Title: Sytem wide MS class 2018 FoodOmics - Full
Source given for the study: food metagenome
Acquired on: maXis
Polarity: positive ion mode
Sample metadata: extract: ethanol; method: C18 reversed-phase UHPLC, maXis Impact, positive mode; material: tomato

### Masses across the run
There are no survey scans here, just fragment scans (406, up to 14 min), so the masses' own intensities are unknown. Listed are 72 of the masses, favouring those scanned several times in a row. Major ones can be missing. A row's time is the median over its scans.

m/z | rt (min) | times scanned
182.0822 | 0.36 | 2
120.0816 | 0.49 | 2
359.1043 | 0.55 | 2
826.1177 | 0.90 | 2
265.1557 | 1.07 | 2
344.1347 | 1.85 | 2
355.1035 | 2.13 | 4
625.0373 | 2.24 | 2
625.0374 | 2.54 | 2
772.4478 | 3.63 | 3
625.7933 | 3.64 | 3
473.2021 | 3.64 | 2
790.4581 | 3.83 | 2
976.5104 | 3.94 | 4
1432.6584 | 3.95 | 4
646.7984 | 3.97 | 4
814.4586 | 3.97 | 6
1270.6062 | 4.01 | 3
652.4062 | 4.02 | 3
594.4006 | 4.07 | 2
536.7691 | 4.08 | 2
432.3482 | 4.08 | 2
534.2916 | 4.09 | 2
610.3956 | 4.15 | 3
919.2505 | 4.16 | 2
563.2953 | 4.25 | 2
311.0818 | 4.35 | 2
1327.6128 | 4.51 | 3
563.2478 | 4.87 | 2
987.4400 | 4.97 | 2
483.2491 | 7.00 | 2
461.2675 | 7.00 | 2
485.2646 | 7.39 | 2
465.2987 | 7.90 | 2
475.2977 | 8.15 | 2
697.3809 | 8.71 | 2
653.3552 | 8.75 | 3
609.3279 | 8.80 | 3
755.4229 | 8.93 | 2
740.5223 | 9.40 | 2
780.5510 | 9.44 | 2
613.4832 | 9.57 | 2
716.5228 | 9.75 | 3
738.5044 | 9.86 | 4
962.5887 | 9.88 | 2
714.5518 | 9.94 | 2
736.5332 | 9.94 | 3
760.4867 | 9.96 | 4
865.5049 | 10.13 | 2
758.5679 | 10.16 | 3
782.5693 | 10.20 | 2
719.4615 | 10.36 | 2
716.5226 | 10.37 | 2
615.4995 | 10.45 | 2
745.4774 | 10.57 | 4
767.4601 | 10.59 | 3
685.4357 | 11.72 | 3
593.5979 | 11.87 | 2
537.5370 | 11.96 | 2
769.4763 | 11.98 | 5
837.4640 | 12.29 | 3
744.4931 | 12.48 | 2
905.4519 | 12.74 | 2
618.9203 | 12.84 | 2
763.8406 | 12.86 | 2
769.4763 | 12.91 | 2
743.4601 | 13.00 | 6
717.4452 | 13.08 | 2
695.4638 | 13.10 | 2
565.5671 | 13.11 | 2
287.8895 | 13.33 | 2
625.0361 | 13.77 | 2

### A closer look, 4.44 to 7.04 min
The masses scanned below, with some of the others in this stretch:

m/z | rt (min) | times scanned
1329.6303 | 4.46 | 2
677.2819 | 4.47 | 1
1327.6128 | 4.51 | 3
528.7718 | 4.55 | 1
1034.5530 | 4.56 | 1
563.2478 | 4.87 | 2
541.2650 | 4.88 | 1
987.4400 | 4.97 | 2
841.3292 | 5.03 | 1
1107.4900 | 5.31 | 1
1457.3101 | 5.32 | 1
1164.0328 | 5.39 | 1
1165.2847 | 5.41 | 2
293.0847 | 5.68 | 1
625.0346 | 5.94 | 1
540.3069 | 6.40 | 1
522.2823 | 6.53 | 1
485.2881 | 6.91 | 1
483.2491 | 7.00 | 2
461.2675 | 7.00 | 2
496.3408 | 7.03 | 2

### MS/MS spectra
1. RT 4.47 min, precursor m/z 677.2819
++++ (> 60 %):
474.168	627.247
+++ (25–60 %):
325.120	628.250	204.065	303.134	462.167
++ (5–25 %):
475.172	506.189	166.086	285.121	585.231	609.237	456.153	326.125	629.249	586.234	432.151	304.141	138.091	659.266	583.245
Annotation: C35H41N4O10+; most likely C35H40N4O10 as [M+H]+. No structure assigned. Confidence 0.99.
Peak formulas, by exact mass: 166.086 C9H12NO2+; 304.141 C13H22NO7+; 325.120 C18H17N2O4+; 462.167 C25H24N3O6+; 474.168 C26H24N3O6+; 585.231 C33H33N2O8+ (loss of C2H8N2O2); 609.237 C34H33N4O7+; 627.247 C34H35N4O8+
Structure candidates for C35H40N4O10 [M+H]+, most likely first: 11% Ep-PxB-3, COC(=O)C1C(=O)c2c([nH]c(Cc3[nH]c(C=O)c(C)c3CCO)c2C)C1c1[nH]c(C=C2NC(=O)C(C(O)CO)=C2C)c(C)c1CCC(=O)O (in silico); 89% other

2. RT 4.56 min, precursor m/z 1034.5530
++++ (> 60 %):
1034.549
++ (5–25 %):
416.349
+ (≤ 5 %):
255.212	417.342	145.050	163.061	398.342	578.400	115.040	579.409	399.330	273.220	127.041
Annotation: Tomatine, CC1CCC2(NC1)OC1CC3C4CCC5CC(OC6OC(CO)C(OC7OC(CO)C(O)C(OC8OCC(O)C(O)C8O)C7OC7OC(CO)C(O)C(O)C7O)C(O)C6O)CCC5(C)C4CCC3(C)C1C2C or a close isomer (C50H83NO21, [M+H]+). Confidence 0.95.
Peak formulas, by exact mass: 115.040 C5H7O3+; 145.050 C6H9O4+; 163.061 C6H11O5+; 255.212 C19H27+; 399.330 C27H43O2+; 579.409 C37H55O5+; 1034.549 precursor
Structure candidates, most likely first: 45% Tomatine, CC1CCC2(NC1)OC1CC3C4CCC5CC(OC6OC(CO)C(OC7OC(CO)C(O)C(OC8OCC(O)C(O)C8O)C7OC7OC(CO)C(O)C(O)C7O)C(O)C6O)CCC5(C)C4CCC3(C)C1C2C as [M+H]+; 24% CC1CCC2(NC1)OC1CC3C4CCC5CC(OC6OC(CO)C(OC7OC(CO)C(OC8OCC(O)C(O)C8O)C(O)C7OC7OC(CO)C(O)C(O)C7O)C(O)C6O)CCC5(C)C4CCC3(C)C1C2C as [M+H]+; 3% CC(CN)CCC1(O)OC2CC3C4CCC5CC(OC6OC(CO)C(OC7OC(CO)C(O)C(OC8OCC(O)C(O)C8O)C7OC7OC(CO)C(O)C(O)C7O)C(O)C6O)CCC5(C)C4CCC3(C)C2C1C as [M+H-H2O]+; 28% other

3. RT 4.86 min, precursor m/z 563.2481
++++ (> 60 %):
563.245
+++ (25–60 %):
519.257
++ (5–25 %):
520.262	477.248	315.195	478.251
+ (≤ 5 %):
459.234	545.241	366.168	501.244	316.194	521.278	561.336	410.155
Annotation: C27H40NaO11+; most likely C27H40O11 as [M+Na]+. No structure assigned. Confidence 0.96.
Peak formulas, by exact mass: 315.195 C18H28NaO3+; 459.234 C24H36NaO7+; 477.248 C24H38NaO8+ (loss of C3H2O3); 519.257 C26H40NaO9+ (loss of CO2); 545.241 C27H38NaO10+ (loss of H2O); 563.245 precursor

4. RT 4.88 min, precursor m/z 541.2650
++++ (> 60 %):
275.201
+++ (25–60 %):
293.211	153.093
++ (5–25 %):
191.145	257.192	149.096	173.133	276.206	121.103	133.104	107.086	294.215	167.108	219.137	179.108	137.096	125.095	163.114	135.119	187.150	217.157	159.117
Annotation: Elutes with scan 3, and the two masses fit one molecule, C27H40O11, as [M+Na]+ there and [M+H]+ here. So this ion is probably C27H41O11+.
Peak formulas, by exact mass: 107.086 C8H11+; 121.103 C9H13+; 125.095 C8H13O+; 137.096 C9H13O+; 149.096 C10H13O+; 153.093 C9H13O2+; 159.117 C12H15+; 163.114 C11H15O+; 167.108 C10H15O2+; 173.133 C13H17+; 179.108 C11H15O2+; 187.150 C14H19+; 191.145 C13H19O+; 257.192 C18H25O+; 275.201 C18H27O2+; 293.211 C18H29O3+

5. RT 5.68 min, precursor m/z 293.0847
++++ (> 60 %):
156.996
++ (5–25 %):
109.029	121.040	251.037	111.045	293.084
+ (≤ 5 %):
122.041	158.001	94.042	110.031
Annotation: Best structure, with high confidence: 4-((4-Isopropoxyphenyl)sulfonyl)phenol, CC(C)Oc1ccc(S(=O)(=O)c2ccc(O)cc2)cc1 (C15H16O4S, [M+H]+). Confidence 0.91.
Peak formulas, by exact mass: 109.029 C6H5O2+; 111.045 C6H7O2+; 156.996 C6H5O3S+ from *S(=O)(=O)c1ccc(O)cc1; 251.037 C12H11O4S+ (loss of C3H6); 293.084 precursor
Structure candidates for C15H16O4S [M+H]+, most likely first: 91% 4-((4-Isopropoxyphenyl)sulfonyl)phenol, CC(C)Oc1ccc(S(=O)(=O)c2ccc(O)cc2)cc1; 9% other

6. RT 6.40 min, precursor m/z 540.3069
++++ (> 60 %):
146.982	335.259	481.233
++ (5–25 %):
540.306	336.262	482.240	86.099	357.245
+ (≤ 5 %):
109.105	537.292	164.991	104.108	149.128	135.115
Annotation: C26H48NNaO7P+; most likely C26H48NO7P as [M+Na]+. No structure assigned. Confidence 0.98.
Peak formulas, by exact mass: 146.982 C2H5NaO4P+; 481.233 C23H39NaO7P+ (loss of C3H9N); 540.306 precursor

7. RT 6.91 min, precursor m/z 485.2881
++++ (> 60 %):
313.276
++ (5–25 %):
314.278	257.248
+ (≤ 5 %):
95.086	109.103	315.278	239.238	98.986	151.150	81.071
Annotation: LPG 16:0, C22H45O9P, [M+H]+ (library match).
Peak formulas, by exact mass: 109.103 C8H13+; 239.238 C16H31O+; 257.248 C16H33O2+; 313.276 C19H37O3+

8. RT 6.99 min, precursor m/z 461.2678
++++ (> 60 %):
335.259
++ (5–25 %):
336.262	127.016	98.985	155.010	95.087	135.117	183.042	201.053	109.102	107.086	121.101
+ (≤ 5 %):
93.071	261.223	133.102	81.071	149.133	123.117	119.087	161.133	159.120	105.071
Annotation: C23H42O7P+; most likely C23H41O7P as [M+H]+. No structure assigned. Confidence 1.00. Class: Glycerophospholipids.
Peak formulas, by exact mass: 81.071 C6H9+; 93.071 C7H9+; 95.087 C7H11+; 98.985 H4O4P+; 107.086 C8H11+; 109.102 C8H13+; 121.101 C9H13+; 127.016 C2H8O4P+; 133.102 C10H13+; 135.117 C10H15+; 155.010 C3H8O5P+; 183.042 C5H12O5P+; 201.053 C5H14O6P+; 261.223 C18H29O+; 335.259 C21H35O3+
Structure candidates for C23H41O7P [M+H]+, most likely first: 44% CCC=CCC=CCC=CCCCCCCCC(=O)OCC(O)COP(=O)(O)OCC; 4% CCC=CCC=CCC=CCCCCCCCC(=O)OC(CO)COP(=O)(O)OCC (in silico); 52% other

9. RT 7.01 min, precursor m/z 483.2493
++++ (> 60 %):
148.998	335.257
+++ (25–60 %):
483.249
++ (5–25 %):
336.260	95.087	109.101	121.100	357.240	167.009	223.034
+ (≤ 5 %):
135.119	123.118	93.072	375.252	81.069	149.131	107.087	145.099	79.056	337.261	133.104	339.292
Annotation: Comes out with scan 8, and together they fit one molecule, C23H41O7P, as [M+H]+ there and [M+Na]+ here. That would make the ion C23H41NaO7P+.
Peak formulas, by exact mass: 109.101 C8H13+; 123.118 C9H15+; 135.119 C10H15+; 148.998 C2H7NaO4P+; 167.009 C2H9NaO5P+; 223.034 C5H13NaO6P+; 483.249 precursor
Structure candidates for C23H41O7P [M+Na]+, most likely first: 43% CCC=CCC=CCC=CCCCCCCCC(=O)OCC(O)COP(=O)(O)OCC; 3% CCC=CCC=CCC=CCCCCCCCC(=O)OC(CO)COP(=O)(O)OCC (in silico); 54% other

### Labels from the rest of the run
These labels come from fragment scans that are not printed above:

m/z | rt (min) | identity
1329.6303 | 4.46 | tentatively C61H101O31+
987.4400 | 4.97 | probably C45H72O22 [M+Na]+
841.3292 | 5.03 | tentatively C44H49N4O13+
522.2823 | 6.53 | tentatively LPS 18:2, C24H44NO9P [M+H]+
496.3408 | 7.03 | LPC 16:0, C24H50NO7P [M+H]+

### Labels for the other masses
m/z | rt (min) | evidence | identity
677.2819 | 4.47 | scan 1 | probably C35H40N4O10 [M+H]+
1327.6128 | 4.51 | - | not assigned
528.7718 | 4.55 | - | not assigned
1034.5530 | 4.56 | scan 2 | Tomatine or an isomer, C50H83NO21 [M+H]+
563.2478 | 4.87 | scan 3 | probably C27H40O11 [M+Na]+
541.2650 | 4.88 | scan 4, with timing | probably [M+H]+ of the molecule that gives 563.2478 (C27H40O11)
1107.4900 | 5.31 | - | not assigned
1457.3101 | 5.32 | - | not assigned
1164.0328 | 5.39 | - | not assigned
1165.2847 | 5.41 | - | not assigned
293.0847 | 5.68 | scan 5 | 4-((4-Isopropoxyphenyl)sulfonyl)phenol, C15H16O4S [M+H]+, usually a lab contaminant
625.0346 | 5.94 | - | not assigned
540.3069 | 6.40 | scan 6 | probably C26H48NO7P [M+Na]+
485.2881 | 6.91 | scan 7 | putatively LPG 16:0, C22H45O9P [M+H]+
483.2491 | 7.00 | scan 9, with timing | probably [M+Na]+ of the molecule that gives 461.2675 (C23H41O7P)
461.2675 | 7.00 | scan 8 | probably C23H41O7P [M+H]+

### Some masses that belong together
- At 4.87 min, 2 masses probably come from one molecule, C27H40O11: 563.2478 [M+Na]+ and 541.2650 [M+H]+.
- At 7.00 min, 2 masses probably come from one molecule, C23H41O7P: 461.2675 [M+H]+ and 483.2491 [M+Na]+.